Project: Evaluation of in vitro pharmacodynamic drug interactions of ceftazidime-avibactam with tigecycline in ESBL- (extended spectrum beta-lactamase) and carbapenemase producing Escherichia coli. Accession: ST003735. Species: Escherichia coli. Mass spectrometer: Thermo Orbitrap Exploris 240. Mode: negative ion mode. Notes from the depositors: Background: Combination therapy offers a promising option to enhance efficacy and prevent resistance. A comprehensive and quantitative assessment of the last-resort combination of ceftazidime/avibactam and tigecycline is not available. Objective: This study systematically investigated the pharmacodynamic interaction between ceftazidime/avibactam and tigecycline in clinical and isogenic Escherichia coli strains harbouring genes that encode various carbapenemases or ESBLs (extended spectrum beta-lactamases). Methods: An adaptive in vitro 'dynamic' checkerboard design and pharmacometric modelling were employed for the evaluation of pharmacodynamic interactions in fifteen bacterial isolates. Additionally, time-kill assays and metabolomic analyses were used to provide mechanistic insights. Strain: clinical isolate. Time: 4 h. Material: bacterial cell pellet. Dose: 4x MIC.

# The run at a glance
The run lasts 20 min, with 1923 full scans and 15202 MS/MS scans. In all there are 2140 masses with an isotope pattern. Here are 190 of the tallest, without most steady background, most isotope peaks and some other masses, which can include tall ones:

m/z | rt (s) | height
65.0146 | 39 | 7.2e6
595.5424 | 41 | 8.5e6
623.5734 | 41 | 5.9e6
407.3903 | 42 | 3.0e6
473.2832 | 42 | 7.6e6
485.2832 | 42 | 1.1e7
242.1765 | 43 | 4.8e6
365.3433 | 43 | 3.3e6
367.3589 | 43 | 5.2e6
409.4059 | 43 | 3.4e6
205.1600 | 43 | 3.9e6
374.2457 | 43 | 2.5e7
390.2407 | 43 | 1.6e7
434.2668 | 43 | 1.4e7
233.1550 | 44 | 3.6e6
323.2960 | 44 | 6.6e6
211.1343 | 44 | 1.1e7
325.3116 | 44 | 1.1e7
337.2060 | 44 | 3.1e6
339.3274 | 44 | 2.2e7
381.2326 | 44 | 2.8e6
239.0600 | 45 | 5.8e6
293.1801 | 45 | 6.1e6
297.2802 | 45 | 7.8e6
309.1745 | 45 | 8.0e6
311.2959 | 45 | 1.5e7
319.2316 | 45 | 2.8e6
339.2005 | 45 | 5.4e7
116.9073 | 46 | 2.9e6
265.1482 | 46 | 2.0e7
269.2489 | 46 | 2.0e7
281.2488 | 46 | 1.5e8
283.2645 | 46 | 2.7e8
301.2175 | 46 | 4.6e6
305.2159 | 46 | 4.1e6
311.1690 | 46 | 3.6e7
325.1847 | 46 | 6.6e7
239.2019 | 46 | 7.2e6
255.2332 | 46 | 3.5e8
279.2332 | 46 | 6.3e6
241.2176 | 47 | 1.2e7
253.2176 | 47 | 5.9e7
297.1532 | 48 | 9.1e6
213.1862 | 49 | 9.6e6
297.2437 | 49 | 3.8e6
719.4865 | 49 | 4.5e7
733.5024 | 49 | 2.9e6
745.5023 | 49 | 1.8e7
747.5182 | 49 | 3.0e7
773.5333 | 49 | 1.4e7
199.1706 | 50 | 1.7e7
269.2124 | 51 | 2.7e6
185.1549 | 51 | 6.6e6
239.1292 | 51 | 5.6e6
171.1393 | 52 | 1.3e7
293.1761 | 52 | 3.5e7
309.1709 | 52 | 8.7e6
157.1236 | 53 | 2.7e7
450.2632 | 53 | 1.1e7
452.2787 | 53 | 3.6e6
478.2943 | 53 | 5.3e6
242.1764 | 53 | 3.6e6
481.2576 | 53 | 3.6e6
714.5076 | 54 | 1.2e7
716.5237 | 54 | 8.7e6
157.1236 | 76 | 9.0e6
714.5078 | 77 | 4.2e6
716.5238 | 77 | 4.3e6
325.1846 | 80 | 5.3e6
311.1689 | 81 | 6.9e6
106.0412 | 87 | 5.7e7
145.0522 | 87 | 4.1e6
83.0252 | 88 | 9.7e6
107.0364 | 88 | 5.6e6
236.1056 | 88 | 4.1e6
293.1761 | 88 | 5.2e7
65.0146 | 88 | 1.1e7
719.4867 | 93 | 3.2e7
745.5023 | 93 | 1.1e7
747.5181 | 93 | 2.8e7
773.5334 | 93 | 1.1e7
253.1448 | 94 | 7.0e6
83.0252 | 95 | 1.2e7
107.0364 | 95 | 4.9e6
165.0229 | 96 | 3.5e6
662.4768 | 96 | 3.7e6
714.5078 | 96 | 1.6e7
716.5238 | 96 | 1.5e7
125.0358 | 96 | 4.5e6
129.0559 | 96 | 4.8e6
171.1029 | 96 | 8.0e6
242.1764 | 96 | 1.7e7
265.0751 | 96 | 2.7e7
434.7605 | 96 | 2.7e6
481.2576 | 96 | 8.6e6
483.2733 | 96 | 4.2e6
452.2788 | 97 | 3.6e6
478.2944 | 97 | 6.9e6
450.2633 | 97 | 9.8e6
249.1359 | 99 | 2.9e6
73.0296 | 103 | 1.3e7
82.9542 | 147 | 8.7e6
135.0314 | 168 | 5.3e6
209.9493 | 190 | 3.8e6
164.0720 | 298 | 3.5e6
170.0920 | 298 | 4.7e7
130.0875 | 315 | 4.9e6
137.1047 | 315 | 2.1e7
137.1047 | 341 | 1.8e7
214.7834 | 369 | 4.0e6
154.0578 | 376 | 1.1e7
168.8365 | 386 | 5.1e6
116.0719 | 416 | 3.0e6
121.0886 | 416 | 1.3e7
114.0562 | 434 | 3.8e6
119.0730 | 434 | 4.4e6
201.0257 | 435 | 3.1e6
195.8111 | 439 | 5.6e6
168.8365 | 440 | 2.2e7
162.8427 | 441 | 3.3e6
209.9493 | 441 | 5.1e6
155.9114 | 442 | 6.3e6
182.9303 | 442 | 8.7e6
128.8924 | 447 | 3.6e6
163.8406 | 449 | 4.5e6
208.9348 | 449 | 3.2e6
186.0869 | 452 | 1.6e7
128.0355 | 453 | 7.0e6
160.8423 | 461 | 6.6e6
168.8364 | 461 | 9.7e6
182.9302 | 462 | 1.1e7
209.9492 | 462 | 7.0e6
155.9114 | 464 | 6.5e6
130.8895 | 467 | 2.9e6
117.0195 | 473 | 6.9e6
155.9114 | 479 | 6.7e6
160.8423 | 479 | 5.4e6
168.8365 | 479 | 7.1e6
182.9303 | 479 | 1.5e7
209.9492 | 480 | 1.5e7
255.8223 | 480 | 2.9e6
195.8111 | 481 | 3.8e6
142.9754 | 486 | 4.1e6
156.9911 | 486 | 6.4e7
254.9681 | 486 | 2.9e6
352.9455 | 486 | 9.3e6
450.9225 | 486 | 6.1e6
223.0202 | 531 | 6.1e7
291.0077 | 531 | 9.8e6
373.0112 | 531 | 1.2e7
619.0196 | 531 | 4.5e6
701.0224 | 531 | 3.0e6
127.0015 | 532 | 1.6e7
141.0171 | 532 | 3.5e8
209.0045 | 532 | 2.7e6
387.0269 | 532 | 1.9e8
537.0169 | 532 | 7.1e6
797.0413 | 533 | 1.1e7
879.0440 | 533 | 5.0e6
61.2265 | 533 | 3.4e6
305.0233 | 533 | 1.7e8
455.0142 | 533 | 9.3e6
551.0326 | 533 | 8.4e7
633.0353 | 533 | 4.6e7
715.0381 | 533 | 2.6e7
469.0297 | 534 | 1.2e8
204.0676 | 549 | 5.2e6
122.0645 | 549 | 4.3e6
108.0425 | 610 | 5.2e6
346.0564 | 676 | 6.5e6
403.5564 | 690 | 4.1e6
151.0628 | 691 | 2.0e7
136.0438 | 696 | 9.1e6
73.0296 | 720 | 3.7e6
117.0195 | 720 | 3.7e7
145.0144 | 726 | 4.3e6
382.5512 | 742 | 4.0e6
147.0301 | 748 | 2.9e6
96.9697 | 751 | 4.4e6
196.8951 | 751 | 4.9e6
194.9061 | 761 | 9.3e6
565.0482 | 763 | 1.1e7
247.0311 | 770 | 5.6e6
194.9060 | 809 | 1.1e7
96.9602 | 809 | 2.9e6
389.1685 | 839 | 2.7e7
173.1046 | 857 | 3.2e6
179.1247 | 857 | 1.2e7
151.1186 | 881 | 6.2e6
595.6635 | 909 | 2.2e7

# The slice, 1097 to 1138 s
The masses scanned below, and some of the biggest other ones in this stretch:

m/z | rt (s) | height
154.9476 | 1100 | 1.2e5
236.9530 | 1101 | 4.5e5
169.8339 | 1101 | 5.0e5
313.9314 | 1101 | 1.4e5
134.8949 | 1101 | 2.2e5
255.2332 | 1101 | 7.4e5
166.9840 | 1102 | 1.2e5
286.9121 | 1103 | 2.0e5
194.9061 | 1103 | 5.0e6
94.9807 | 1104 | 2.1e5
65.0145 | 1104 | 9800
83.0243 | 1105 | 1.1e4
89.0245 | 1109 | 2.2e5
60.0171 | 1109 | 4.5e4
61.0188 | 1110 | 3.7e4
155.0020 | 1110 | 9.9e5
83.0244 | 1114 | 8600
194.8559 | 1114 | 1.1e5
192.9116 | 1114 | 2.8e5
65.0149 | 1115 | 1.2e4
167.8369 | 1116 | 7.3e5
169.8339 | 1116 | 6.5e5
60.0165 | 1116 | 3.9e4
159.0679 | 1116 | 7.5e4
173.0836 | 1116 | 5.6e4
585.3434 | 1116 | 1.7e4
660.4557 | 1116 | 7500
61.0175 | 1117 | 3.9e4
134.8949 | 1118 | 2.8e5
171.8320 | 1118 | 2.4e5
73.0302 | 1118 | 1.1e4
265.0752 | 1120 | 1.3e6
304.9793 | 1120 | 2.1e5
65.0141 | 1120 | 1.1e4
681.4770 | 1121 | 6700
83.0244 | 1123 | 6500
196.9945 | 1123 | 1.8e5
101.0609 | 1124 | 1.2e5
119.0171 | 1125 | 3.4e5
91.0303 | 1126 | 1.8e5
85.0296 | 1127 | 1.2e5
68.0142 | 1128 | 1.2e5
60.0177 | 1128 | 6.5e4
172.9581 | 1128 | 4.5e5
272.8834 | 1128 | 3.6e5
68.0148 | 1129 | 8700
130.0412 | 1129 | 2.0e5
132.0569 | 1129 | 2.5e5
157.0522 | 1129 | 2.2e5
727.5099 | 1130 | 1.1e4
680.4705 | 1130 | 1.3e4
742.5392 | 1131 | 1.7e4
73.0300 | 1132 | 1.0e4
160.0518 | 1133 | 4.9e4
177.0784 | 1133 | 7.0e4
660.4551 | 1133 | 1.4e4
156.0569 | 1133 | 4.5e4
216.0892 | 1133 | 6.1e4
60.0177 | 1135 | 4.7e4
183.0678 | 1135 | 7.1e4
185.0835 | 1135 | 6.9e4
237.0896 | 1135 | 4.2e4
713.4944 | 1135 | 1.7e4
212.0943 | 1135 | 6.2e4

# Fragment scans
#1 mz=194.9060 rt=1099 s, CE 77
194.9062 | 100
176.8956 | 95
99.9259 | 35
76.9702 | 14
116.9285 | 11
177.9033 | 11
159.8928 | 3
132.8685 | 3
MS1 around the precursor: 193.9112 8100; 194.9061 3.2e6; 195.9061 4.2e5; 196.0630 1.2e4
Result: Likely inorganic or metal-containing ion. Estimated probability 0.80.

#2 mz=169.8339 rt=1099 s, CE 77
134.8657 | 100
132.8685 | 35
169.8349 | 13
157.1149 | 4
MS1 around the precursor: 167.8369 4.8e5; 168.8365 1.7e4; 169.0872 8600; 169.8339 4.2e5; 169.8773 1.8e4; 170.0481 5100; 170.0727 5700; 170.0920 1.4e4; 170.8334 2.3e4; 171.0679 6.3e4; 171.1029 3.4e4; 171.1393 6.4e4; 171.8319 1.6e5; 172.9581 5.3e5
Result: Likely inorganic or metal-containing ion. A better scan would help confirm this. Estimated probability 0.78.

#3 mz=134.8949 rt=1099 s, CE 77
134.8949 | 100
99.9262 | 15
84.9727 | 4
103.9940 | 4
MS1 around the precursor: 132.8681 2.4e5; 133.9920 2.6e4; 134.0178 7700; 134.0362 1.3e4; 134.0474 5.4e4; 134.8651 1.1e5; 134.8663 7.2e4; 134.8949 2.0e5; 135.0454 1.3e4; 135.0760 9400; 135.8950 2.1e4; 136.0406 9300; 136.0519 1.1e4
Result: Likely inorganic or metal-containing ion. A better scan would help confirm this. Estimated probability 0.78. The spectrum may be mixed.

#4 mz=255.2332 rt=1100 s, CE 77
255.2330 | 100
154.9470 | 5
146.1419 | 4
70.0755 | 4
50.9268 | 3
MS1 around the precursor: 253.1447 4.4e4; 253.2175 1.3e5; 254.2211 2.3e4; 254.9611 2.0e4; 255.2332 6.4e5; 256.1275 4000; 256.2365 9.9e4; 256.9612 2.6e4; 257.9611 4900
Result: The ion is C16H31O2-.

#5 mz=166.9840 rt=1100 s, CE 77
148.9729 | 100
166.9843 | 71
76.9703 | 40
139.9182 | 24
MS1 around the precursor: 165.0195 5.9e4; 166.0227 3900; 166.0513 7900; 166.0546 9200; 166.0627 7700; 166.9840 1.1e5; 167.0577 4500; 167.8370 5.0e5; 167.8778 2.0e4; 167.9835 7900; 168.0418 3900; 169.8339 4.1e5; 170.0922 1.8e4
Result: Tentative composition C4H7O3S2-. A better scan would help confirm this. Estimated probability 0.86.
Fragment ions:
  m/z 76.9703 CHO2S- (loss of C3H6OS)
  m/z 148.9729 C4H5O2S2- (loss of H2O)
  m/z 166.9843 precursor

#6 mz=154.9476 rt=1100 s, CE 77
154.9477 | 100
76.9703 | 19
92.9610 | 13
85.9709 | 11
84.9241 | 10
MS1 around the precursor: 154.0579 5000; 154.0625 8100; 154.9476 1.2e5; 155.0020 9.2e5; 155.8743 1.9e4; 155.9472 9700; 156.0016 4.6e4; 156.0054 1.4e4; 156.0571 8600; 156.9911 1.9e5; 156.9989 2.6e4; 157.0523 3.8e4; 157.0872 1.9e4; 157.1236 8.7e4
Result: Likely inorganic or metal-containing ion. Estimated probability 0.65. The spectrum may be mixed.

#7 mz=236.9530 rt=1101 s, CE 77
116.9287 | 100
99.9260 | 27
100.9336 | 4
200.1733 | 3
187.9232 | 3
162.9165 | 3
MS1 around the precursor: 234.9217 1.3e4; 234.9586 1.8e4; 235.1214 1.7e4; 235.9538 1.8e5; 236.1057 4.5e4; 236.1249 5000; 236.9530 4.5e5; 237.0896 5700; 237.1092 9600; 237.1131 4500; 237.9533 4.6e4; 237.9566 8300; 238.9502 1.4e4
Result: Probably not a sample metabolite as such: iron adduct ion, FeC5H9O5S-. Estimated probability 0.54.

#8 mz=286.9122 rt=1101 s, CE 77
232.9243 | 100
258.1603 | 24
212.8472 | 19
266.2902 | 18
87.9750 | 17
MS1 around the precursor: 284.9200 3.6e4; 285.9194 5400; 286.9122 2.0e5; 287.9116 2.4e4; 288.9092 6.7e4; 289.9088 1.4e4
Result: Likely inorganic or metal-containing ion. Estimated probability 0.65.

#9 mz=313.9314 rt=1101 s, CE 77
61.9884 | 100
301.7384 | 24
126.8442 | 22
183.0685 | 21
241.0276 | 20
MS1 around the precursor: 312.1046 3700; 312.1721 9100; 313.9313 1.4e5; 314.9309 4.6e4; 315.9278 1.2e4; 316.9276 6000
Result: Likely inorganic or metal-containing ion. A better scan would help confirm this. Estimated probability 0.78.

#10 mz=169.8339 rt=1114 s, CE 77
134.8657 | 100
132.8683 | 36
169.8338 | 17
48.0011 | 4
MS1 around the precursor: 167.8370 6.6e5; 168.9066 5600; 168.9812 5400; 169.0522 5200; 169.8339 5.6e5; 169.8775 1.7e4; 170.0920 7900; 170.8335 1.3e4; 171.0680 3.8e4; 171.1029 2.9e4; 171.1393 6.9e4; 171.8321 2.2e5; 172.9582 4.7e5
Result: Likely inorganic or metal-containing ion. A better scan would help confirm this. Estimated probability 0.78.

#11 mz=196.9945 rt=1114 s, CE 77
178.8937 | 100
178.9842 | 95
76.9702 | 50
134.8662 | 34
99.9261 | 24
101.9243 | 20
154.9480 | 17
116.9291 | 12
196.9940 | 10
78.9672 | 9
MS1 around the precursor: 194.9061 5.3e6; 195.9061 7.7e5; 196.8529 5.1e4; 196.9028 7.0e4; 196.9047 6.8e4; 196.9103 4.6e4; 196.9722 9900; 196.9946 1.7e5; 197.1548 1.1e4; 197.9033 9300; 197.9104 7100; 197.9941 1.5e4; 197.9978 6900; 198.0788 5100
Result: Likely inorganic or metal-containing ion. Estimated probability 0.80. The spectrum may be mixed.

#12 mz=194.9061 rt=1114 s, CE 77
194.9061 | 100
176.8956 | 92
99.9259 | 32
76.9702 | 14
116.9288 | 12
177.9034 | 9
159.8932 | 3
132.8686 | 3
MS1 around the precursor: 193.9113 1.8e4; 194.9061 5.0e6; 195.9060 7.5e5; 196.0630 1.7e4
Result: Likely inorganic or metal-containing ion. Estimated probability 0.80.

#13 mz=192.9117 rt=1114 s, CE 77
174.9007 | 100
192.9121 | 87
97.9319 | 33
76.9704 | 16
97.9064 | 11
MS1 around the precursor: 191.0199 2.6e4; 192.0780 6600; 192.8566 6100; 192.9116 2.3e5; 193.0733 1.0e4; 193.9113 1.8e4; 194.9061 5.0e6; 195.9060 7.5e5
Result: Likely inorganic or metal-containing ion. A better scan would help confirm this. Estimated probability 0.78.

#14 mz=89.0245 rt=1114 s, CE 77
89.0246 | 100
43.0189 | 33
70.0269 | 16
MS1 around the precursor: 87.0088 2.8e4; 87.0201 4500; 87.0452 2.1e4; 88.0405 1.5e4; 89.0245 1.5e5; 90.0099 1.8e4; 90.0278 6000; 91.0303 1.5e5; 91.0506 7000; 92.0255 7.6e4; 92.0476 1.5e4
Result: The ion is C3H5O3-. A better scan would help confirm this. Estimated probability 0.98.
Fragment ions:
  m/z 43.0189 C2H3O- (loss of CH2O2)
  m/z 89.0246 precursor

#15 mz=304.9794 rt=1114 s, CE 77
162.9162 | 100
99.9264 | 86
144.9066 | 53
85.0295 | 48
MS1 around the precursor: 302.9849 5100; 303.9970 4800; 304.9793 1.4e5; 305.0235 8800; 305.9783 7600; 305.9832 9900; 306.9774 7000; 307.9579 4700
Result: Likely inorganic or metal-containing ion. Estimated probability 0.80.

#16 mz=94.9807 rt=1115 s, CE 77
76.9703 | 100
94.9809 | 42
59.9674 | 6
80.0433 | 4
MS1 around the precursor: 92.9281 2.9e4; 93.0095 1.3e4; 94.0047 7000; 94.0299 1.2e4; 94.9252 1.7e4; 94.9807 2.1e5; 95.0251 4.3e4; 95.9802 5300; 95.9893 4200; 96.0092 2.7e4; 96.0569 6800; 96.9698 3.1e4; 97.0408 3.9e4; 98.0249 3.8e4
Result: CH3O3S-; most likely CH4O3S as [M-H]-. No structure assigned. A better scan would help confirm this. Estimated probability 0.72.
Possible structures for CH4O3S [M-H]- (probability):
  Methanesulfonic acid, CS(=O)(=O)O 29%
  C=S(=O)(O)O 5%
  hydroxymethanesulfinic acid, O=S(O)CO 3%
  other 63%
Fragment ions:
  m/z 76.9703 CHO2S- (loss of H2O)
  m/z 94.9809 precursor

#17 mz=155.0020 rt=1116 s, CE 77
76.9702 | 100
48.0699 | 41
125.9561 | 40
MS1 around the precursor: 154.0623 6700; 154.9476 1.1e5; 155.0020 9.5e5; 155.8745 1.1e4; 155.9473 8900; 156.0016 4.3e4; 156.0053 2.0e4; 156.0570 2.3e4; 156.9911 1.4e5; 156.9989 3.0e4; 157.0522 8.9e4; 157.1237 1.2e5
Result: Tentative composition C3H7O5S-. Estimated probability 0.63.
Fragment ions:
  m/z 76.9702 CHO2S- (loss of C2H6O3)

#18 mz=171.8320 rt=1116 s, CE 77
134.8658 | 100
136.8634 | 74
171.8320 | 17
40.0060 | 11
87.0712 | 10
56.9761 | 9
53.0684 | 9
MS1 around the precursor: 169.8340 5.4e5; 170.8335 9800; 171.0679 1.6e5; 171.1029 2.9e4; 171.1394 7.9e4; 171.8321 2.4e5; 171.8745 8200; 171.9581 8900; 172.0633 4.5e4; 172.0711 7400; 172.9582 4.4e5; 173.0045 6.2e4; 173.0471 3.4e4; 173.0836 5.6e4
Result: Likely inorganic or metal-containing ion. A better scan would help confirm this. Estimated probability 0.78.

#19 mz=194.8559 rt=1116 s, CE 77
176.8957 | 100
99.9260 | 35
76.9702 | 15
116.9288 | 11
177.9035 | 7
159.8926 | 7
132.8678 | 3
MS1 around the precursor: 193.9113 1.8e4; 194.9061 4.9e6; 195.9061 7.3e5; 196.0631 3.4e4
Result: Likely inorganic or metal-containing ion. Estimated probability 0.80. The spectrum may be mixed.

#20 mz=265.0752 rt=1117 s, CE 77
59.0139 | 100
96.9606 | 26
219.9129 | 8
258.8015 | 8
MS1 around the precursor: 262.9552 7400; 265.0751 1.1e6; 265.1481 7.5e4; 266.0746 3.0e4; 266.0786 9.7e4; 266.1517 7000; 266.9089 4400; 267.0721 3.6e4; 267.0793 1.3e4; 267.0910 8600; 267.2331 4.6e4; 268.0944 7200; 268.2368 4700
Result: C10H17O6S-; most likely C10H18O6S as [M-H]-. No structure assigned. Estimated probability 0.71.
Fragment ions:
  m/z 59.0139 C2H3O2-
  m/z 96.9606 HO4S-

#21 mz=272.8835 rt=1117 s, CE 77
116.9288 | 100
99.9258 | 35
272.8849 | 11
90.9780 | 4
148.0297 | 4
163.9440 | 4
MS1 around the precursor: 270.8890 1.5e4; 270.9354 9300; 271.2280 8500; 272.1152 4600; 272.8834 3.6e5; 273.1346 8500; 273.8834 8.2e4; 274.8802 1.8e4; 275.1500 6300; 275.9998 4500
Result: Likely inorganic or metal-containing ion. Estimated probability 0.65.

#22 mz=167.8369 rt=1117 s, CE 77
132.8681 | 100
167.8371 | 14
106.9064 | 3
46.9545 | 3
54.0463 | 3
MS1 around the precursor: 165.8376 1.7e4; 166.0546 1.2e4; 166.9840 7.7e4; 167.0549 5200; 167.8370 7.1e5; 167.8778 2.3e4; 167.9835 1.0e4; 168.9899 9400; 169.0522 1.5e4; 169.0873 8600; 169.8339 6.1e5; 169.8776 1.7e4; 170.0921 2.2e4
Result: Likely inorganic or metal-containing ion. Estimated probability 0.65.

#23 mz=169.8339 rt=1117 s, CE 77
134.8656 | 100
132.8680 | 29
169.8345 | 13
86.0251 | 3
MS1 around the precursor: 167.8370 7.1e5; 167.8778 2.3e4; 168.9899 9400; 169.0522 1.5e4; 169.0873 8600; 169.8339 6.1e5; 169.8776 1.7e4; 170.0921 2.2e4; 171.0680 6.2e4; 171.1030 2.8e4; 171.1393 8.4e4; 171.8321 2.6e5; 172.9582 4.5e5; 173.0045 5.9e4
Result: Likely inorganic or metal-containing ion. A better scan would help confirm this. Estimated probability 0.78.

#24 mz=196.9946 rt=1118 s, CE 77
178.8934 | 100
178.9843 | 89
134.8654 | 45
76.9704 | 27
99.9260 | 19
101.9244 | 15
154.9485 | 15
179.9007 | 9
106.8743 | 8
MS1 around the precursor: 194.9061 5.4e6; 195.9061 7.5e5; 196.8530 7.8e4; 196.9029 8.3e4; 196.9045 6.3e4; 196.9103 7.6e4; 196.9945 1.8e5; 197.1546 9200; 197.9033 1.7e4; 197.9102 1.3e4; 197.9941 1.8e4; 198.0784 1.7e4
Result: Likely inorganic or metal-containing ion. Estimated probability 0.80. The spectrum may be mixed.

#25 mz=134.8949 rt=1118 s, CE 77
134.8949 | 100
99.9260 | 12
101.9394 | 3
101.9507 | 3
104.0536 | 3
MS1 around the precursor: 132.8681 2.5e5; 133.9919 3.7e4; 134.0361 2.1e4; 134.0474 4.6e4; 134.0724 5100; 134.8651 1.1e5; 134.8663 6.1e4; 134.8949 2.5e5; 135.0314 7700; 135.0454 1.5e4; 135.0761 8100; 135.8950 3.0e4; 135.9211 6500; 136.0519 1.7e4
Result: Likely inorganic or metal-containing ion. A better scan would help confirm this. Estimated probability 0.78.

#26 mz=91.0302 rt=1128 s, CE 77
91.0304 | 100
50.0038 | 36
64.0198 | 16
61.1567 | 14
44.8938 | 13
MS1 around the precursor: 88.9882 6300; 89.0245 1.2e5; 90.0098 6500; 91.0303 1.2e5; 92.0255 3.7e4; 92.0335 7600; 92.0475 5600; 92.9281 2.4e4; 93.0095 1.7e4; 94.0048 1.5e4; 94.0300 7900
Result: C5H3N2-; most likely C5H4N2 as [M-H]-. No structure assigned. Estimated probability 0.98.
Possible structures for C5H4N2 [M-H]- (probability):
  Pyrrole-2-carbonitrile, N#Cc1ccc[nH]1 22%
  1H-pyrrole-3-carbonitrile, N#Cc1cc[nH]c1 7%
  pent-2-enedinitrile, N#CC=CCC#N 3%
  other 68%
Fragment ions:
  m/z 50.0038 C3N- (loss of C2H3N)
  m/z 64.0198 C4H2N- (loss of HCN)
  m/z 91.0304 precursor

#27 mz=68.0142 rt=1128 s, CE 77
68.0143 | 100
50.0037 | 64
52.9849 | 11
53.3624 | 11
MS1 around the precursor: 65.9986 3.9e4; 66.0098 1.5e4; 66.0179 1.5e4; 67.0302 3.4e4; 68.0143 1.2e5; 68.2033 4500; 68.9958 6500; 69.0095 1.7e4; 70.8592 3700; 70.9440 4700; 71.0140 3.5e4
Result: C3H2NO-; most likely C3H3NO as [M-H]-. No structure assigned. Estimated probability 0.89.
Fragment ions:
  m/z 50.0037 C3N- (loss of H2O)
  m/z 68.0143 precursor

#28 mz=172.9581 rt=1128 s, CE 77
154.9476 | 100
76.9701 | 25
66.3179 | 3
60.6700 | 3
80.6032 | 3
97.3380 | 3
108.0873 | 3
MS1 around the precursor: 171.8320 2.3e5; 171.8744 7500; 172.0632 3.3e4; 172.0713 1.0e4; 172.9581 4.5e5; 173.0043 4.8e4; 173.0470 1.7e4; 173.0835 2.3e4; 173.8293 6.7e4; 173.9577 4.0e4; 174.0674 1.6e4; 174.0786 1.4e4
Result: Tentative composition C2H5O5S2-. A better scan would help confirm this. Estimated probability 0.87.
Fragment ions:
  m/z 76.9701 CHO2S- (loss of CH4O3S)
  m/z 154.9476 C2H3O4S2- (loss of H2O)

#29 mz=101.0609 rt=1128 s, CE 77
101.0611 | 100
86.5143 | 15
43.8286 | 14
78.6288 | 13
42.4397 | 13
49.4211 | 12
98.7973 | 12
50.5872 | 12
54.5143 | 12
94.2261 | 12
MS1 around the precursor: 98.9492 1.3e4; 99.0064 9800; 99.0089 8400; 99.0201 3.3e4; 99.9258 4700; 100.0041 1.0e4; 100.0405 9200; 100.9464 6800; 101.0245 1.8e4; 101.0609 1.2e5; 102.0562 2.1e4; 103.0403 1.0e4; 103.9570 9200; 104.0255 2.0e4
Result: The ion is C5H9O2-. A better scan would help confirm this. Some main peaks are unassigned, so the spectrum may be mixed.

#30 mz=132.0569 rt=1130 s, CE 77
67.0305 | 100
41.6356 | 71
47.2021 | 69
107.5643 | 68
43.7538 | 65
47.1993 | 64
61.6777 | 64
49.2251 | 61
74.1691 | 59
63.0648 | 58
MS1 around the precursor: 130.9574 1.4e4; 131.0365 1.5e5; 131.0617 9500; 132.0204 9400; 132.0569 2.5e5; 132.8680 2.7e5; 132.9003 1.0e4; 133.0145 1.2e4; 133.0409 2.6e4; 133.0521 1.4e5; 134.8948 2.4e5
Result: The ion is C7H6N3-. A better scan would help confirm this. Some main peaks are unassigned, so the spectrum may be mixed.

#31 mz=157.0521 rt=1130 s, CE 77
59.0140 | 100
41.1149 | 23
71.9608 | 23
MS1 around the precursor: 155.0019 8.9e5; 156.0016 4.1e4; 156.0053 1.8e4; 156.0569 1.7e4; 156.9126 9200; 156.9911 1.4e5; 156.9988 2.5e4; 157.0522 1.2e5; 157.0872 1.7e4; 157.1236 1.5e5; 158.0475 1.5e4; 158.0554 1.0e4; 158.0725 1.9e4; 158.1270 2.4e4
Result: Tentative composition C8H5N4-. A better scan would help confirm this. Some main peaks are unassigned, so the spectrum may be mixed. The spectrum may be mixed.

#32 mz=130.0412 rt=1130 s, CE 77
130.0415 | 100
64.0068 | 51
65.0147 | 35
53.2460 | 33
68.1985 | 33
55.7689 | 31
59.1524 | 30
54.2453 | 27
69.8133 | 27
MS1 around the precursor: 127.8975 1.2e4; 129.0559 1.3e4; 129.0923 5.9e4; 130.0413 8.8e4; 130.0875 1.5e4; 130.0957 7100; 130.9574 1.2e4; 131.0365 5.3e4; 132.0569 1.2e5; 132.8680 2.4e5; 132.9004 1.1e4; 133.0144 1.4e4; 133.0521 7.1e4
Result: C7H4N3-; most likely C7H5N3 as [M-H]-. No structure assigned.

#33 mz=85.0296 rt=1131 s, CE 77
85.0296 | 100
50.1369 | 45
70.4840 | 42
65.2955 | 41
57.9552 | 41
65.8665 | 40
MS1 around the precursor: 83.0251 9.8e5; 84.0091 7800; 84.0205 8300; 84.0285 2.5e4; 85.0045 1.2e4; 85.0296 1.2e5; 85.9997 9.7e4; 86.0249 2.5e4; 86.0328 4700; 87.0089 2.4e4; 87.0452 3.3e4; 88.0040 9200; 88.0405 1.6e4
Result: Tentative composition C4H5O2-. A better scan would help confirm this. Some main peaks are unassigned, so the spectrum may be mixed.

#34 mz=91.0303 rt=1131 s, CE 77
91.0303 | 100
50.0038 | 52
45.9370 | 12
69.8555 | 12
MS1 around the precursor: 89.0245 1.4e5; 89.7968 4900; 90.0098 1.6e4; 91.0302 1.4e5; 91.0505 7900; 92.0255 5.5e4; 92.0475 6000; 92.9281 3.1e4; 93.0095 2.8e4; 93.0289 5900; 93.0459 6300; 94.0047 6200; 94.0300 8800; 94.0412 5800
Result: C5H3N2-; most likely C5H4N2 as [M-H]-. No structure assigned. A better scan would help confirm this. Estimated probability 0.92.
Possible structures for C5H4N2 [M-H]- (probability):
  Pyrrole-2-carbonitrile, N#Cc1ccc[nH]1 16%
  1H-pyrrole-3-carbonitrile, N#Cc1cc[nH]c1 7%
  other 77%
Fragment ions:
  m/z 50.0038 C3N- (loss of C2H3N)
  m/z 91.0303 precursor

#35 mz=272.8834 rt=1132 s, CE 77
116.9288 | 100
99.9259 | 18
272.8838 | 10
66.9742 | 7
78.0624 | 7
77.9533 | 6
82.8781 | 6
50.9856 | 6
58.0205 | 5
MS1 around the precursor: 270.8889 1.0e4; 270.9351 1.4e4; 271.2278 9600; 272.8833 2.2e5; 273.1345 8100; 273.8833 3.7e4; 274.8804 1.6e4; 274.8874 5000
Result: Likely inorganic or metal-containing ion. Estimated probability 0.65.

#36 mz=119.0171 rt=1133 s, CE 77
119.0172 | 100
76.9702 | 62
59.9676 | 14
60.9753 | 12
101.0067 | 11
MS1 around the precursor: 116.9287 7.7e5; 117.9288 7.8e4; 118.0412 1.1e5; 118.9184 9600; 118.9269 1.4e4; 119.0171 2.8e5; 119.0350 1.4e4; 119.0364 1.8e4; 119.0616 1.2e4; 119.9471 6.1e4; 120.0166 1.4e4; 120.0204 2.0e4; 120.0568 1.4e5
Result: Tentative composition C4H7O2S-. Estimated probability 0.51.
Fragment ions:
  m/z 60.9753 CHOS- (loss of C3H6O)
  m/z 76.9702 CHO2S- (loss of C3H6)
  m/z 101.0067 C4H5OS- (loss of H2O)
  m/z 119.0172 precursor

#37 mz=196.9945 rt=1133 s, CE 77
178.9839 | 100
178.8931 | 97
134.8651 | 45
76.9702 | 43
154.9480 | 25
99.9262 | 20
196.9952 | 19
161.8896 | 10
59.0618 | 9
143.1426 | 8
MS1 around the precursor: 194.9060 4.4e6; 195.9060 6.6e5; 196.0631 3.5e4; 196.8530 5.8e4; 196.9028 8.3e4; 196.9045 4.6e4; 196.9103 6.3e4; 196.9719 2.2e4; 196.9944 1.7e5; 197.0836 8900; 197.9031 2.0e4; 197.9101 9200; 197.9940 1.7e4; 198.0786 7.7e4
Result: Likely inorganic or metal-containing ion. Estimated probability 0.80. The spectrum may be mixed.

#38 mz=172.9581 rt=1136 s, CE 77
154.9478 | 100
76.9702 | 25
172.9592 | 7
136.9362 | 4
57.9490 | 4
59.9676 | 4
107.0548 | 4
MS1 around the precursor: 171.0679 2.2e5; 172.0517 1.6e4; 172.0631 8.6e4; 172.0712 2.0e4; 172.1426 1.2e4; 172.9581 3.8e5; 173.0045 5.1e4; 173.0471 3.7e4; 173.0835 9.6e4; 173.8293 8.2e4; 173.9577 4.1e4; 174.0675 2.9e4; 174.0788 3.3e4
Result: Losses from the precursor: H2O to 154.9478. Tentative formulas, best first: C5H2ClN2OS- 0.74. The first would be C5H3ClN2OS as [M-H]-.

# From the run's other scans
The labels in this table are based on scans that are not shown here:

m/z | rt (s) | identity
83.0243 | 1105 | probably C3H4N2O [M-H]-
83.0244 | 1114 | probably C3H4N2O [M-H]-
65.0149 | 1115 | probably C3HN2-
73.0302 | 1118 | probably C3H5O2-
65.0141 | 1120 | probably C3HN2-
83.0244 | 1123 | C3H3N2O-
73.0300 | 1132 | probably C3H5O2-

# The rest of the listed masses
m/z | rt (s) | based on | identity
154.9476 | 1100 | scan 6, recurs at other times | probably an inorganic or metal-containing ion (perhaps background, or a peak's tail)
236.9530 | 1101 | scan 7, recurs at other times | probably an iron adduct ion (perhaps background, or a peak's tail)
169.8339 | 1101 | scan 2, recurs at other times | probably an inorganic or metal-containing ion (perhaps background, or a peak's tail)
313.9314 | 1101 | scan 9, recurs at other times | probably an inorganic or metal-containing ion (perhaps background, or a peak's tail)
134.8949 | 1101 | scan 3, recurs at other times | probably an inorganic or metal-containing ion (perhaps background, or a peak's tail)
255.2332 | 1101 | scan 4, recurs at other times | probably C16H31O2- (perhaps background, or a peak's tail)
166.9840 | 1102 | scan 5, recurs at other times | tentatively C4H7O3S2- (perhaps background, or a peak's tail)
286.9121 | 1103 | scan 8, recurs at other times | probably an inorganic or metal-containing ion (perhaps background, or a peak's tail)
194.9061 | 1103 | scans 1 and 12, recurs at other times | probably an inorganic or metal-containing ion (perhaps background, or a peak's tail)
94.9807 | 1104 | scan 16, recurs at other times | probably CH4O3S [M-H]- (perhaps background, or a peak's tail)
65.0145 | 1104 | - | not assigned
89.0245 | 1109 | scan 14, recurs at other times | probably C3H5O3- (perhaps background, or a peak's tail)
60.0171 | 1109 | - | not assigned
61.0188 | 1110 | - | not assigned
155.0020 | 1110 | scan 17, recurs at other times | tentatively C3H7O5S- (perhaps background, or a peak's tail)
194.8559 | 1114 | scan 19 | probably an inorganic or metal-containing ion
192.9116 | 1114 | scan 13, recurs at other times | probably an inorganic or metal-containing ion (perhaps background, or a peak's tail)
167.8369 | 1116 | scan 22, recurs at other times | probably an inorganic or metal-containing ion (perhaps background, or a peak's tail)
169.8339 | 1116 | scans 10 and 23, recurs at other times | probably an inorganic or metal-containing ion (perhaps background, or a peak's tail)
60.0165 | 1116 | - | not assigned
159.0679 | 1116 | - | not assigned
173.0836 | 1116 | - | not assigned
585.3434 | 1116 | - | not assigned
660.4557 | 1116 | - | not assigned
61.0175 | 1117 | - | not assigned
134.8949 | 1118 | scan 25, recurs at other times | probably an inorganic or metal-containing ion (perhaps background, or a peak's tail)
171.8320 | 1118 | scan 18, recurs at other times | probably an inorganic or metal-containing ion (perhaps background, or a peak's tail)
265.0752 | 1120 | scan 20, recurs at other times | probably C10H18O6S [M-H]- (perhaps background, or a peak's tail)
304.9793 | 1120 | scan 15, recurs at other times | probably an inorganic or metal-containing ion (perhaps background, or a peak's tail)
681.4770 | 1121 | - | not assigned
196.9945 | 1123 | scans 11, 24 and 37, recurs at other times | probably an inorganic or metal-containing ion (perhaps background, or a peak's tail)
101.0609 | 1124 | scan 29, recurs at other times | probably C5H9O2- (the spectrum may be mixed) (perhaps background, or a peak's tail)
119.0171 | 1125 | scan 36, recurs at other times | tentatively C4H7O2S- (perhaps background, or a peak's tail)
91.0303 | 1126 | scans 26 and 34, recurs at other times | probably C5H4N2 [M-H]- (perhaps background, or a peak's tail)
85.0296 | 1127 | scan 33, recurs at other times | tentatively C4H5O2- (the spectrum may be mixed) (perhaps background, or a peak's tail)
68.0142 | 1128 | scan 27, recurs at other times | probably C3H3NO [M-H]- (perhaps background, or a peak's tail)
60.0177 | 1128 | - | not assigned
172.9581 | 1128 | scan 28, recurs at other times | tentatively C2H5O5S2- (perhaps background, or a peak's tail)
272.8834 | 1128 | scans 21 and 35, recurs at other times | probably an inorganic or metal-containing ion (perhaps background, or a peak's tail)
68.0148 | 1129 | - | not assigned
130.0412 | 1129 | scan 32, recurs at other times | probably C7H5N3 [M-H]- (perhaps background, or a peak's tail)
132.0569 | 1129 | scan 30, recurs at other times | probably C7H6N3- (the spectrum may be mixed) (perhaps background, or a peak's tail)
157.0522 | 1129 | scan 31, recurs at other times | tentatively C8H5N4- (the spectrum may be mixed) (perhaps background, or a peak's tail)
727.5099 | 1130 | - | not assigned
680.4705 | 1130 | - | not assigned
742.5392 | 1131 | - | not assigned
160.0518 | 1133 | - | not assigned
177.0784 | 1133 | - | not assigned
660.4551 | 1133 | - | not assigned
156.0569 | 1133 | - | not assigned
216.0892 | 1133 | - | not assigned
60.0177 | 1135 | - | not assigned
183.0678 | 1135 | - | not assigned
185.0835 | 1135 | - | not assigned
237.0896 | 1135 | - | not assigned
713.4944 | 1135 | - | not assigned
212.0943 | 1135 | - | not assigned